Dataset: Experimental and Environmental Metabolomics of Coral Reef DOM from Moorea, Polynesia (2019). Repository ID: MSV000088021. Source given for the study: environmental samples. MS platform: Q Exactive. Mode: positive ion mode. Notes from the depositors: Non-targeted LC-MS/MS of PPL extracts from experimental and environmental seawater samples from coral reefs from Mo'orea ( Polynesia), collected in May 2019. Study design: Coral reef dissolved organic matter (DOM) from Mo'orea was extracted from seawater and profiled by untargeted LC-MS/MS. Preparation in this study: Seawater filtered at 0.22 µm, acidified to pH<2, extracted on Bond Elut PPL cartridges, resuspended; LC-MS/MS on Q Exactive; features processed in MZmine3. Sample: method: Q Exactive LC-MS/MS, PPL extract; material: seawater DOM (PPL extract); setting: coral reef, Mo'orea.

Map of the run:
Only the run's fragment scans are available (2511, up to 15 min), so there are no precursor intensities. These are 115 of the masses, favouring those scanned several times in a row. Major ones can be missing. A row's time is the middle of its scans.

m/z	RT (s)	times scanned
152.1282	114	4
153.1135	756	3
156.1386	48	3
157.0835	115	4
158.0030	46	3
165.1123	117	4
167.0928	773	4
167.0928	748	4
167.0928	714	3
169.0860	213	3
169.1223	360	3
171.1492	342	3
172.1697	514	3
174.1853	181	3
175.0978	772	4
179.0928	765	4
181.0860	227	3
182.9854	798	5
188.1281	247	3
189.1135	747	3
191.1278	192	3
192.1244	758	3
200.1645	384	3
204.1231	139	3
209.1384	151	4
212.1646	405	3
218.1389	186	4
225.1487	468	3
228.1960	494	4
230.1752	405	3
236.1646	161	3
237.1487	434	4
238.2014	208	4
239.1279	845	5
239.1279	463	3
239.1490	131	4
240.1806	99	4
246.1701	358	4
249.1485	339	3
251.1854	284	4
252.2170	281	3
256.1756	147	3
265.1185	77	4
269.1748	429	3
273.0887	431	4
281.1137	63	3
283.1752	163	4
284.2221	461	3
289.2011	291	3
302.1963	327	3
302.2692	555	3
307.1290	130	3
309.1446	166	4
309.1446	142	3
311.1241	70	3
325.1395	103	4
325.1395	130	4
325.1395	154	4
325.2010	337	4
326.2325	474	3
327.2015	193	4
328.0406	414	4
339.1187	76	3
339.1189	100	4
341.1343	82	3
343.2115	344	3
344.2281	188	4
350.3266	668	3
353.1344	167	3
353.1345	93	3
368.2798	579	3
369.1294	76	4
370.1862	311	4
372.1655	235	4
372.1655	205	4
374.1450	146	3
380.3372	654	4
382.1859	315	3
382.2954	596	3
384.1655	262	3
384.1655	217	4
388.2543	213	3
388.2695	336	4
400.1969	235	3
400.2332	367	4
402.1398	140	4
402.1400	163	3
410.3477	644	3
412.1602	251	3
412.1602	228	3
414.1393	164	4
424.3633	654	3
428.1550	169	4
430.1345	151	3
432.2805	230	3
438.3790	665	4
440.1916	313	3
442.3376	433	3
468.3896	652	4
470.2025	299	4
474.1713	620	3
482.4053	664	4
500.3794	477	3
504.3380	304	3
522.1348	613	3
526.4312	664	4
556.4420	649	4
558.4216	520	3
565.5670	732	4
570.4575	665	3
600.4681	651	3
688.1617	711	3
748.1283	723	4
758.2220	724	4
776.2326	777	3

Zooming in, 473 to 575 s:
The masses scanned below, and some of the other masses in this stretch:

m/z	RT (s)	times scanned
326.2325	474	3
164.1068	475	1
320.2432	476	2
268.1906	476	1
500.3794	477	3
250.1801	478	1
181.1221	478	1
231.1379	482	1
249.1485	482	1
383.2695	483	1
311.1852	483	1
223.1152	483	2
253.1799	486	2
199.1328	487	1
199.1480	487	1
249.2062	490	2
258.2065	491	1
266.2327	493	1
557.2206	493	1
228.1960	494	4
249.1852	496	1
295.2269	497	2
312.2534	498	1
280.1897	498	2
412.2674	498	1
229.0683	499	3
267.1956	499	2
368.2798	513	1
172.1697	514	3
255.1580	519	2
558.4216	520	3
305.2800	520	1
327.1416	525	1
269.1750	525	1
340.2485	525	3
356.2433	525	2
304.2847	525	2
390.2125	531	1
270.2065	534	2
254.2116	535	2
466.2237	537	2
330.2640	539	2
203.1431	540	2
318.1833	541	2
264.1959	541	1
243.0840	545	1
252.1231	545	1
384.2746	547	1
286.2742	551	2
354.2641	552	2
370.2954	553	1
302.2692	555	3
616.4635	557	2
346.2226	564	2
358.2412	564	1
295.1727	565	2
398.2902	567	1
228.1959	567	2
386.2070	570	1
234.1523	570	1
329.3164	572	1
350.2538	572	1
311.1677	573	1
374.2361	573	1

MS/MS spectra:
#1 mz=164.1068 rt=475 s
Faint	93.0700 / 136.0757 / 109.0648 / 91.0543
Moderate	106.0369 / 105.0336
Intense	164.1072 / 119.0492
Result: The ion is C10H14NO+. Estimated probability 1.00.
Peak assignments:
  m/z 93.0700 C7H9+ (loss of C3H5NO)
  m/z 105.0336 C7H5O+ (loss of C3H9N)
  m/z 109.0648 C7H9O+ (loss of C3H5N)
  m/z 119.0492 C8H7O+ (loss of C2H7N)
  m/z 136.0757 C8H10NO+ (loss of C2H4)
  m/z 164.1072 C10H14NO+ (precursor)

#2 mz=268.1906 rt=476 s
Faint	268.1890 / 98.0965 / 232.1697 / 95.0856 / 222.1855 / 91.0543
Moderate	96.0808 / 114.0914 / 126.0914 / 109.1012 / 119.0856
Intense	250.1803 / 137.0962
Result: The ion is C15H26NO3+. Estimated probability 1.00.
Peak assignments:
  m/z 96.0808 C6H10N+
  m/z 98.0965 C6H12N+
  m/z 109.1012 C8H13+
  m/z 114.0914 C6H12NO+
  m/z 119.0856 C9H11+
  m/z 126.0914 C7H12NO+
  m/z 137.0962 C9H13O+
  m/z 250.1803 C15H24NO2+ (loss of H2O)
  m/z 268.1890 C15H26NO3+ (precursor)
Ranked candidates for C15H25NO3 [M+H]+:
  2-[1-[(2-oxoazepan-1-yl)methyl]cyclohexyl]acetic acid, O=C(O)CC1(CN2CCCCCC2=O)CCCCC1 (0.25)
  none of these (0.75)

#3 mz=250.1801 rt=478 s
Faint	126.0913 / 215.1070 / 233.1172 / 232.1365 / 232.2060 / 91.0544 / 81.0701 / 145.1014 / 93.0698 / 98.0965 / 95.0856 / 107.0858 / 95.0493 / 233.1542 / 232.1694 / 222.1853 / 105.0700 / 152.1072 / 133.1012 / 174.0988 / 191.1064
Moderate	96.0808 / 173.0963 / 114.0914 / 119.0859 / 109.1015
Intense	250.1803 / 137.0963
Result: The ion is C15H24NO2+. Estimated probability 1.00.
Peak assignments:
  m/z 81.0701 C6H9+
  m/z 91.0544 C7H7+
  m/z 93.0698 C7H9+
  m/z 95.0493 C6H7O+
  m/z 95.0856 C7H11+
  m/z 96.0808 C6H10N+
  m/z 98.0965 C6H12N+
  m/z 105.0700 C8H9+
  m/z 107.0858 C8H11+
  m/z 109.1015 C8H13+
  m/z 114.0914 C6H12NO+
  m/z 119.0859 C9H11+
  m/z 126.0913 C7H12NO+
  m/z 137.0963 C9H13O+
  m/z 145.1014 C11H13+
  m/z 152.1072 C9H14NO+ (loss of C6H10O)
  m/z 173.0963 C12H13O+
  m/z 222.1853 C14H24NO+ (loss of CO)
  m/z 232.1694 C15H22NO+ (loss of H2O)
  m/z 233.1542 C15H21O2+ (loss of NH3)
  m/z 250.1803 C15H24NO2+ (precursor)

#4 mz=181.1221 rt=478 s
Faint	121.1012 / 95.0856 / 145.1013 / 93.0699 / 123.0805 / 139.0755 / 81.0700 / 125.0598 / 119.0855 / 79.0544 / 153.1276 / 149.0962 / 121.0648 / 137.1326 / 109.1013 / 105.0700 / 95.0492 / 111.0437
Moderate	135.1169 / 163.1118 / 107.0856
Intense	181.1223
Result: Putatively Dihydroactinidiolide (C11H16O2, [M+H]+): CC1(C)CCCC2(C)OC(=O)C=C12 Isomers are not excluded.
Peak assignments:
  m/z 79.0544 C6H7+
  m/z 81.0700 C6H9+
  m/z 93.0699 C7H9+ (loss of C4H8O2)
  m/z 95.0856 C7H11+ (loss of C4H6O2)
  m/z 105.0700 C8H9+ (loss of C3H8O2)
  m/z 107.0856 C8H11+ (loss of C3H6O2)
  m/z 109.1013 C8H13+ (loss of C3H4O2)
  m/z 111.0437 C6H7O2+ (loss of C5H10)
  m/z 119.0855 C9H11+ (loss of C2H6O2)
  m/z 121.0648 C8H9O+ (loss of C3H8O)
  m/z 121.1012 C9H13+ (loss of C2H4O2)
  m/z 123.0805 C8H11O+ (loss of C3H6O)
  m/z 125.0598 C7H9O2+ (loss of C4H8)
  m/z 135.1169 C10H15+ (loss of CH2O2)
  m/z 137.1326 C10H17+ (loss of CO2)
  m/z 139.0755 C8H11O2+ (loss of C3H6)
  m/z 145.1013 C11H13+ (loss of 2 H2O)
  m/z 153.1276 C10H17O+ (loss of CO)
  m/z 163.1118 C11H15O+ (loss of H2O)
  m/z 181.1223 C11H17O2+ (precursor)

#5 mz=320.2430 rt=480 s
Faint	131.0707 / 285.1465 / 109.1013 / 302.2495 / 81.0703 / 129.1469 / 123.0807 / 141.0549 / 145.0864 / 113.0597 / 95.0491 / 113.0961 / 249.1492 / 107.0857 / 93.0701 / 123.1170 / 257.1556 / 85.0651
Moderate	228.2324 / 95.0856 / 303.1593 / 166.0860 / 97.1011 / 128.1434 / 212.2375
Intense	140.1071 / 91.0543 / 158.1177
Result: The ion is C16H34NO5+. This ion alone may not settle the call. Estimated probability 0.90.
Peak assignments:
  m/z 81.0703 C6H9+
  m/z 85.0651 C5H9O+
  m/z 91.0543 C7H7+
  m/z 93.0701 C7H9+
  m/z 95.0491 C6H7O+
  m/z 95.0856 C7H11+
  m/z 97.1011 C7H13+
  m/z 107.0857 C8H11+
  m/z 109.1013 C8H13+
  m/z 113.0597 C6H9O2+
  m/z 113.0961 C7H13O+
  m/z 123.0807 C8H11O+
  m/z 123.1170 C9H15+
  m/z 128.1434 C8H18N+
  m/z 131.0707 C6H11O3+
  m/z 140.1071 C8H14NO+
  m/z 141.0549 C7H9O3+
  m/z 145.0864 C7H13O3+
  m/z 158.1177 C8H16NO2+
  m/z 166.0860 C9H12NO2+
  m/z 212.2375 C14H30N+
  m/z 228.2324 C14H30NO+ (loss of C2H4O4)

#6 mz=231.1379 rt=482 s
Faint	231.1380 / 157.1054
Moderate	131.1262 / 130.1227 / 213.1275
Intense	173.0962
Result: The ion is C15H19O2+. Estimated probability 1.00.
Peak assignments:
  m/z 173.0962 C12H13O+ (loss of C3H6O)
  m/z 213.1275 C15H17O+ (loss of H2O)
  m/z 231.1380 C15H19O2+ (precursor)

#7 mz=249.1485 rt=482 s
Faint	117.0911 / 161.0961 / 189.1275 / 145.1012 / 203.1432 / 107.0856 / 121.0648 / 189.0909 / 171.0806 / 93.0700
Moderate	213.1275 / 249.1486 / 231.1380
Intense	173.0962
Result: The ion is C15H21O3+. Estimated probability 1.00.
Peak assignments:
  m/z 117.0911 C6H13O2+
  m/z 145.1012 C11H13+
  m/z 161.0961 C11H13O+ (loss of C4H8O2)
  m/z 173.0962 C12H13O+ (loss of C3H8O2)
  m/z 189.1275 C13H17O+ (loss of C2H4O2)
  m/z 203.1432 C14H19O+ (loss of CH2O2)
  m/z 213.1275 C15H17O+ (loss of 2 H2O)
  m/z 231.1380 C15H19O2+ (loss of H2O)
  m/z 249.1486 C15H21O3+ (precursor)

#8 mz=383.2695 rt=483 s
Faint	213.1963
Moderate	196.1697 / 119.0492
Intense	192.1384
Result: The ion is C24H35N2O2+. Estimated probability 0.99. Class: Benzene and substituted derivatives.
Peak assignments:
  m/z 119.0492 C8H7O+
  m/z 192.1384 C12H18NO+
  m/z 196.1697 C12H22NO+
  m/z 213.1963 C12H25N2O+

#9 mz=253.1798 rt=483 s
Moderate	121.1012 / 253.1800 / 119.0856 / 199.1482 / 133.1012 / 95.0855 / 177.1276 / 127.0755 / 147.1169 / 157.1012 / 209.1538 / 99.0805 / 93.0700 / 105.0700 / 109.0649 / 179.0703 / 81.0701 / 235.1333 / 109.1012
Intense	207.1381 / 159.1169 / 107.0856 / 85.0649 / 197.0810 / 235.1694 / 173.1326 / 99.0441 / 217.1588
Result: C15H25O3+; most likely C15H24O3 as [M+H]+. No structure assigned. Estimated probability 0.83.
Peak assignments:
  m/z 81.0701 C6H9+
  m/z 85.0649 C5H9O+
  m/z 93.0700 C7H9+
  m/z 95.0855 C7H11+
  m/z 99.0441 C5H7O2+
  m/z 99.0805 C6H11O+
  m/z 105.0700 C8H9+
  m/z 107.0856 C8H11+
  m/z 109.0649 C7H9O+
  m/z 109.1012 C8H13+
  m/z 119.0856 C9H11+
  m/z 121.1012 C9H13+
  m/z 127.0755 C7H11O2+
  m/z 133.1012 C10H13+
  m/z 147.1169 C11H15+
  m/z 157.1012 C12H13+
  m/z 159.1169 C12H15+
  m/z 173.1326 C13H17+
  m/z 177.1276 C12H17O+ (loss of C3H8O2)
  m/z 199.1482 C15H19+ (loss of 3 H2O)
  m/z 207.1381 C13H19O2+ (loss of C2H6O)
  m/z 209.1538 C13H21O2+ (loss of C2H4O)
  m/z 217.1588 C15H21O+ (loss of 2 H2O)
  m/z 235.1694 C15H23O2+ (loss of H2O)
  m/z 253.1800 C15H25O3+ (precursor)

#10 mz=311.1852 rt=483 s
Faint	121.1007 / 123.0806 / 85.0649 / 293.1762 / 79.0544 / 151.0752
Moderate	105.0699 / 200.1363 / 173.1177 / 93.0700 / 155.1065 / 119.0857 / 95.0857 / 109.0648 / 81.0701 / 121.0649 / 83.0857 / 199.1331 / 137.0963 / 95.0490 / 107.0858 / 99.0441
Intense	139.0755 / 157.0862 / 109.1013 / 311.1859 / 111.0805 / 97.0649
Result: The ion is C17H27O5+. Estimated probability 0.99.
Peak assignments:
  m/z 79.0544 C6H7+
  m/z 81.0701 C6H9+
  m/z 83.0857 C6H11+
  m/z 85.0649 C5H9O+
  m/z 93.0700 C7H9+
  m/z 95.0490 C6H7O+
  m/z 95.0857 C7H11+
  m/z 97.0649 C6H9O+
  m/z 99.0441 C5H7O2+
  m/z 105.0699 C8H9+
  m/z 107.0858 C8H11+
  m/z 109.0648 C7H9O+
  m/z 109.1013 C8H13+
  m/z 111.0805 C7H11O+
  m/z 119.0857 C9H11+
  m/z 121.0649 C8H9O+
  m/z 121.1007 C9H13+
  m/z 123.0806 C8H11O+
  m/z 137.0963 C9H13O+
  m/z 139.0755 C8H11O2+
  m/z 151.0752 C9H11O2+
  m/z 155.1065 C9H15O2+
  m/z 157.0862 C8H13O3+
  m/z 173.1177 C9H17O3+
  m/z 199.1331 C11H19O3+
  m/z 311.1859 C17H27O5+ (precursor)

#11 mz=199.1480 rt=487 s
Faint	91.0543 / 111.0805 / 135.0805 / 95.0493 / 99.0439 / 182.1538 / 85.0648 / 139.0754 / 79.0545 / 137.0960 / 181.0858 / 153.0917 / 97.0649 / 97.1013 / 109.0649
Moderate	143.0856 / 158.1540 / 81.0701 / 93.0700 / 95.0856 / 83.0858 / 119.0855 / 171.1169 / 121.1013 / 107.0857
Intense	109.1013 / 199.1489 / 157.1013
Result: The ion is C15H19+. Estimated probability 1.00.
Peak assignments:
  m/z 79.0545 C6H7+
  m/z 81.0701 C6H9+
  m/z 83.0858 C6H11+
  m/z 91.0543 C7H7+
  m/z 93.0700 C7H9+
  m/z 95.0856 C7H11+
  m/z 97.1013 C7H13+
  m/z 107.0857 C8H11+ (loss of C7H8)
  m/z 109.1013 C8H13+ (loss of C7H6)
  m/z 119.0855 C9H11+ (loss of C6H8)
  m/z 121.1013 C9H13+ (loss of C6H6)
  m/z 143.0856 C11H11+ (loss of C4H8)
  m/z 157.1013 C12H13+ (loss of C3H6)
  m/z 171.1169 C13H15+ (loss of C2H4)
  m/z 199.1489 C15H19+ (precursor)

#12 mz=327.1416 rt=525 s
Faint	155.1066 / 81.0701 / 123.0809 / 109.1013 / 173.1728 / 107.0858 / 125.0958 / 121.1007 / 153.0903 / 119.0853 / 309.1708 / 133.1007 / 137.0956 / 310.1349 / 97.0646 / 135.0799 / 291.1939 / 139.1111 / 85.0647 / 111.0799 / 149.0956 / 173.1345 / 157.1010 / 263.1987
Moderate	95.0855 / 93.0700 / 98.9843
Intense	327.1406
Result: C14H24NaO7+; most likely C14H24O7 as [M+Na]+. No structure assigned. Estimated probability 0.91. Class: Carboxylic acids and derivatives. This ion alone may not settle the call.
Peak assignments:
  m/z 81.0701 C6H9+
  m/z 85.0647 C5H9O+
  m/z 93.0700 C7H9+
  m/z 95.0855 C7H11+
  m/z 97.0646 C6H9O+
  m/z 107.0858 C8H11+
  m/z 109.1013 C8H13+
  m/z 111.0799 C7H11O+
  m/z 119.0853 C9H11+
  m/z 121.1007 C9H13+
  m/z 123.0809 C8H11O+
  m/z 125.0958 C8H13O+
  m/z 133.1007 C10H13+
  m/z 135.0799 C9H11O+
  m/z 137.0956 C9H13O+
  m/z 139.1111 C9H15O+
  m/z 149.0956 C10H13O+
  m/z 153.0903 C9H13O2+
  m/z 155.1066 C9H15O2+
  m/z 157.1010 C12H13+
  m/z 327.1406 C14H24NaO7+ (precursor)

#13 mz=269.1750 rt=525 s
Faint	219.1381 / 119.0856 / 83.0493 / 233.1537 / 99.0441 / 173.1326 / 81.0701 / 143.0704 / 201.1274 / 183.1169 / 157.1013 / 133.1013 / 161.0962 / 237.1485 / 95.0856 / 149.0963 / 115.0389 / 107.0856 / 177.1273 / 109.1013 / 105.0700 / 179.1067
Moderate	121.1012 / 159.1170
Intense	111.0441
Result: C15H25O4+; most likely C15H24O4 as [M+H]+. No structure assigned. Estimated probability 0.75.
Peak assignments:
  m/z 81.0701 C6H9+
  m/z 83.0493 C5H7O+
  m/z 95.0856 C7H11+
  m/z 99.0441 C5H7O2+
  m/z 111.0441 C6H7O2+
  m/z 119.0856 C9H11+
  m/z 121.1012 C9H13+
  m/z 133.1013 C10H13+
  m/z 143.0704 C7H11O3+
  m/z 149.0963 C10H13O+
  m/z 157.1013 C12H13+
  m/z 159.1170 C12H15+
  m/z 173.1326 C13H17+
  m/z 183.1169 C14H15+
  m/z 201.1274 C14H17O+
  m/z 219.1381 C14H19O2+
  m/z 233.1537 C15H21O2+ (loss of 2 H2O)
  m/z 237.1485 C14H21O3+ (loss of CH4O)

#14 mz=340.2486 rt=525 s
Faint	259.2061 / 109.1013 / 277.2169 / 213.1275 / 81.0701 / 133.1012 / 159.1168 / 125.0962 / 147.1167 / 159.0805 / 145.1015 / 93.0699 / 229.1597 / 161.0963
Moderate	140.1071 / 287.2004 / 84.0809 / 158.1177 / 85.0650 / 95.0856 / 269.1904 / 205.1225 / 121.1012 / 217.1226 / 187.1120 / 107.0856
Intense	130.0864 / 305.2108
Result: The ion is C19H34NO4+. Estimated probability 0.98.
Peak assignments:
  m/z 81.0701 C6H9+
  m/z 85.0650 C5H9O+
  m/z 93.0699 C7H9+
  m/z 95.0856 C7H11+
  m/z 107.0856 C8H11+
  m/z 109.1013 C8H13+
  m/z 121.1012 C9H13+
  m/z 125.0962 C8H13O+
  m/z 133.1012 C10H13+
  m/z 145.1015 C11H13+
  m/z 147.1167 C11H15+
  m/z 158.1177 C8H16NO2+
  m/z 159.0805 C11H11O+
  m/z 159.1168 C12H15+
  m/z 161.0963 C11H13O+
  m/z 187.1120 C13H15O+
  m/z 229.1597 C16H21O+
  m/z 259.2061 C18H27O+
  m/z 269.1904 C19H25O+
  m/z 277.2169 C18H29O2+ (loss of CH5NO2)
  m/z 287.2004 C19H27O2+ (loss of 2 H2O + NH3)
  m/z 305.2108 C19H29O3+ (loss of H2O + NH3)

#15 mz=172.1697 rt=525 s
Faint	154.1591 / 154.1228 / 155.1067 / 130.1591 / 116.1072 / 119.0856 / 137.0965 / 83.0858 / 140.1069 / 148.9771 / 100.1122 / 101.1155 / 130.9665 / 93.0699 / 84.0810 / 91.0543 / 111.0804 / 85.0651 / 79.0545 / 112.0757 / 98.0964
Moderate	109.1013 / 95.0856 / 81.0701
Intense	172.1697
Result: The ion is C10H22NO+. Estimated probability 1.00.
Peak assignments:
  m/z 81.0701 C6H9+
  m/z 83.0858 C6H11+ (loss of C4H11NO)
  m/z 84.0810 C5H10N+ (loss of C5H12O)
  m/z 93.0699 C7H9+
  m/z 95.0856 C7H11+
  m/z 100.1122 C6H14N+ (loss of C4H8O)
  m/z 109.1013 C8H13+
  m/z 116.1072 C6H14NO+ (loss of C4H8)
  m/z 130.1591 C8H20N+ (loss of C2H2O)
  m/z 154.1591 C10H20N+ (loss of H2O)
  m/z 172.1697 C10H22NO+ (precursor)

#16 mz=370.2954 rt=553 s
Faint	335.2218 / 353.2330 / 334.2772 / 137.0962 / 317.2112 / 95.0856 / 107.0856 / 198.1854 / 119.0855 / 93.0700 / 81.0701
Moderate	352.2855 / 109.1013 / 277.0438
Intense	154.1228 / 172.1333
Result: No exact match. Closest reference: 3-hydroxylauroyl GABA, CCCCCCCCCC(O)CC(=O)NCCCC(=O)O ([M+H]+ 302.2326), shifted by +68.0626 (+C5H8). That gives C21H39NO4 ([M+H]+). The link is tentative.
Peak assignments:
  m/z 81.0701 C6H9+
  m/z 93.0700 C7H9+
  m/z 95.0856 C7H11+
  m/z 107.0856 C8H11+
  m/z 137.0962 C9H13O+
  m/z 154.1228 C9H16NO+
  m/z 172.1333 C9H18NO2+
  m/z 352.2855 C21H38NO3+ (loss of H2O)

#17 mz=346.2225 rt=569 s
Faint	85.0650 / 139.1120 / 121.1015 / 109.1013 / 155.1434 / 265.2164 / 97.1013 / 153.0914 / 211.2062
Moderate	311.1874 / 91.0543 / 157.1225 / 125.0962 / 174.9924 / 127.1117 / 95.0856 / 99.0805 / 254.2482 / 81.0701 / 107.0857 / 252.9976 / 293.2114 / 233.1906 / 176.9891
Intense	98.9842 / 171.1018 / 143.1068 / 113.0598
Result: C17H32NO6+; most likely C17H28O6 as [M+NH4]+. No structure assigned. This scan alone may not settle the call. Estimated probability 0.86.
Peak assignments:
  m/z 81.0701 C6H9+
  m/z 85.0650 C5H9O+
  m/z 91.0543 C7H7+
  m/z 95.0856 C7H11+
  m/z 97.1013 C7H13+
  m/z 99.0805 C6H11O+
  m/z 107.0857 C8H11+
  m/z 109.1013 C8H13+
  m/z 113.0598 C6H9O2+
  m/z 121.1015 C9H13+
  m/z 125.0962 C8H13O+
  m/z 127.1117 C8H15O+
  m/z 139.1120 C9H15O+
  m/z 143.1068 C8H15O2+
  m/z 153.0914 C9H13O2+
  m/z 155.1434 C10H19O+
  m/z 157.1225 C9H17O2+
  m/z 171.1018 C9H15O3+
  m/z 211.2062 C14H27O+
  m/z 233.1906 C16H25O+

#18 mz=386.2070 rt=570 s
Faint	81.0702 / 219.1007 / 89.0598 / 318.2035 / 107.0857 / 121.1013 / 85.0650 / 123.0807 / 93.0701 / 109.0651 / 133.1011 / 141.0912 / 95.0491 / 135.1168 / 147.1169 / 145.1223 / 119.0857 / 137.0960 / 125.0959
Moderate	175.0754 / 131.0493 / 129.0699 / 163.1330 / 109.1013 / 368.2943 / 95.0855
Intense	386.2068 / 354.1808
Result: Losses from the precursor: CH4O to 354.1808. Fragments with one fitting formula: 163.1330 C8H19O3+, 147.1169 C11H15+, 145.1223 C8H17O2+, 141.0912 C8H13O2+, 137.0960 C9H13O+, 135.1168 C10H15+, 133.1011 C10H13+, 129.0699 C10H9+, 125.0959 C8H13O+, 123.0807 C8H11O+, 121.1013 C9H13+, 119.0857 C9H11+, 109.1013 C8H13+, 109.0651 C7H9O+, 107.0857 C8H11+, 95.0855 C7H11+, 95.0491 C6H7O+, 93.0701 C7H9+, 89.0598 C4H9O2+, 85.0650 C5H9O+, 81.0702 C6H9+. Ranked ion formulas (unconfirmed): C21H28N3O4+, score 0.19. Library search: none.

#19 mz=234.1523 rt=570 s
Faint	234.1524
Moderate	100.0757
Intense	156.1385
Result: Ion formula probably C11H24NO2S+. Estimated probability 0.57.
Peak assignments:
  m/z 100.0757 C5H10NO+
  m/z 156.1385 C9H18NO+ (loss of C2H6OS)
  m/z 234.1524 C11H24NO2S+ (precursor)

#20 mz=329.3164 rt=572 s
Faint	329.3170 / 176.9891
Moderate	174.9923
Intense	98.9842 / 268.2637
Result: C19H41N2O2+; most likely C19H40N2O2 as [M+H]+. No structure assigned. Some main peaks are unassigned, so the spectrum may be mixed.

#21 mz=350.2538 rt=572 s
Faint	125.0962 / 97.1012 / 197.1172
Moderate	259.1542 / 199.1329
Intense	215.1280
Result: The ion is C17H36NO6+. Some main peaks are unassigned, so the spectrum may be mixed.

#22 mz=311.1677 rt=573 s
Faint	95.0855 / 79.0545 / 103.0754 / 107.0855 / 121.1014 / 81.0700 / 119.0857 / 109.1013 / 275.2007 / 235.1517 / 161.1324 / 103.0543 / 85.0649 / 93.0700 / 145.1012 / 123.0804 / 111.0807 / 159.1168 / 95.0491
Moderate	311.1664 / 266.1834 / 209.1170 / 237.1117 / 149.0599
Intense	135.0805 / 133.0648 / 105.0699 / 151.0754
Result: Formula only (level 4): ion C17H27O3S+; adduct uncertain.
Peak assignments:
  m/z 79.0545 C6H7+
  m/z 81.0700 C6H9+
  m/z 85.0649 C5H9O+
  m/z 93.0700 C7H9+
  m/z 95.0855 C7H11+
  m/z 103.0543 C8H7+
  m/z 103.0754 C5H11O2+
  m/z 105.0699 C8H9+
  m/z 107.0855 C8H11+
  m/z 109.1013 C8H13+
  m/z 111.0807 C7H11O+
  m/z 119.0857 C9H11+
  m/z 121.1014 C9H13+
  m/z 123.0804 C8H11O+
  m/z 133.0648 C9H9O+
  m/z 135.0805 C9H11O+
  m/z 145.1012 C11H13+
  m/z 149.0599 C9H9O2+
  m/z 151.0754 C9H11O2+
  m/z 159.1168 C12H15+
  m/z 161.1324 C12H17+
  m/z 209.1170 C12H17O3+
  m/z 235.1517 C15H23S+ (loss of C2H4O3)
  m/z 311.1664 C17H27O3S+ (precursor)

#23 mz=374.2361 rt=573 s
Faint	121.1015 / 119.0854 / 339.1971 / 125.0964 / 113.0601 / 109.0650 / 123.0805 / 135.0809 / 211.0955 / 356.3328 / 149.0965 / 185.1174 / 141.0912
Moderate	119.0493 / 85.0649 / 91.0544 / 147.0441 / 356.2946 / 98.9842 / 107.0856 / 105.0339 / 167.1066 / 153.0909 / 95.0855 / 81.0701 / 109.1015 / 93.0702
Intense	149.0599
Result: Ion C19H36NO4S+; neutral C19H35NO4S, RDBE 3; structure open.
Peak assignments:
  m/z 81.0701 C6H9+
  m/z 85.0649 C5H9O+
  m/z 91.0544 C7H7+
  m/z 93.0702 C7H9+
  m/z 95.0855 C7H11+
  m/z 105.0339 C7H5O+
  m/z 107.0856 C8H11+
  m/z 109.0650 C7H9O+
  m/z 109.1015 C8H13+
  m/z 113.0601 C6H9O2+
  m/z 119.0493 C8H7O+
  m/z 119.0854 C9H11+
  m/z 121.1015 C9H13+
  m/z 123.0805 C8H11O+
  m/z 125.0964 C8H13O+
  m/z 135.0809 C9H11O+
  m/z 141.0912 C8H13O2+
  m/z 147.0441 C9H7O2+
  m/z 149.0599 C9H9O2+
  m/z 149.0965 C10H13O+
  m/z 153.0909 C9H13O2+
  m/z 167.1066 C10H15O2+
  m/z 185.1174 C10H17O3+

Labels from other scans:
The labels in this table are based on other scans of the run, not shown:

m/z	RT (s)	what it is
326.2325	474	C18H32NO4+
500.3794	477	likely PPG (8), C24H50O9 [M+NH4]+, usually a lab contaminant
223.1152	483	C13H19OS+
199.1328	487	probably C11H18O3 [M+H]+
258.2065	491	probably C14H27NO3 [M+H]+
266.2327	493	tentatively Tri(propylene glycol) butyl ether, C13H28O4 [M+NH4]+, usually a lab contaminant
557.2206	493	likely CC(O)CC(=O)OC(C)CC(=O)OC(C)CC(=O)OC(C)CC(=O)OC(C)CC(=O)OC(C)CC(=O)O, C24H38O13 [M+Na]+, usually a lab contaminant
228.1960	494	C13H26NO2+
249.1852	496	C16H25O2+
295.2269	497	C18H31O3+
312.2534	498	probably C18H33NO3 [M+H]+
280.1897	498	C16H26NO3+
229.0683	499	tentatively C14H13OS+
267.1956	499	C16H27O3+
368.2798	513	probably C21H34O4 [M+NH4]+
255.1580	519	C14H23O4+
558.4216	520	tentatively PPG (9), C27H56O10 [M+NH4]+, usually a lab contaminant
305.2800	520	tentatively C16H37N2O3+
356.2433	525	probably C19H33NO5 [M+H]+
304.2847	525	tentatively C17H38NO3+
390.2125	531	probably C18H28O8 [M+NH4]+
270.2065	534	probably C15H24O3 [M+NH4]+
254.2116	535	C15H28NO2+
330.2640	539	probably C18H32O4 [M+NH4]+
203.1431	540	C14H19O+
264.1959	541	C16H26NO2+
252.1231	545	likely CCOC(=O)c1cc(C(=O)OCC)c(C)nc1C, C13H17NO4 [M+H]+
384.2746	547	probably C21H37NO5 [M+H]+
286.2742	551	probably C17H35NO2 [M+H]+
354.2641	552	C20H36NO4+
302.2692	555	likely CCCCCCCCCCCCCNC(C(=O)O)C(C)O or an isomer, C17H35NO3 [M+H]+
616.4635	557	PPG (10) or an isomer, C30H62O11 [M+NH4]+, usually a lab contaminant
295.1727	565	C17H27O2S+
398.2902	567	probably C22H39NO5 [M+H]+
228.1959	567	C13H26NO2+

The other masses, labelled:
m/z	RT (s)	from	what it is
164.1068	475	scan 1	C10H14NO+
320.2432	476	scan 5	probably C16H34NO5+
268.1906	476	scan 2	C15H26NO3+
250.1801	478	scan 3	C15H24NO2+
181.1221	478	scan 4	putatively Dihydroactinidiolide, C11H16O2 [M+H]+
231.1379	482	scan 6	C15H19O2+
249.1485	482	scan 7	C15H21O3+
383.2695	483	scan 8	C24H35N2O2+
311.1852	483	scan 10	C17H27O5+
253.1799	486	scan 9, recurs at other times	probably C15H24O3 [M+H]+ (perhaps background, or a peak's tail)
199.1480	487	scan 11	C15H19+
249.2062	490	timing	probably [M+H]+ of the molecule that gives 266.2327 (tentatively Tri(propylene glycol) butyl ether), usually a lab contaminant
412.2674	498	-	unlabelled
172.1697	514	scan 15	C10H22NO+
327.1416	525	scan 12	probably C14H24O7 [M+Na]+
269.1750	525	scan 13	probably C15H24O4 [M+H]+
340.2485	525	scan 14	C19H34NO4+
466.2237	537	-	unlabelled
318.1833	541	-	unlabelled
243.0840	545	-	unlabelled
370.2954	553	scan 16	probably C21H39NO4 [M+H]+
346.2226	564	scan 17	probably C17H28O6 [M+NH4]+
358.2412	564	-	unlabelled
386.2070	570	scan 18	unlabelled
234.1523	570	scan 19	tentatively C11H24NO2S+
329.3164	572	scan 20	probably C19H40N2O2 [M+H]+ (the spectrum may be mixed)
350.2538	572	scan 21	probably C17H36NO6+ (the spectrum may be mixed)
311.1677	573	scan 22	C17H27O3S+
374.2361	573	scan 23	C19H36NO4S+

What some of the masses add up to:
- At 493 s, 2 masses probably come from one molecule, tentatively Tri(propylene glycol) butyl ether (C13H28O4), usually a lab contaminant: 266.2327 [M+NH4]+ and 249.2062 [M+H]+.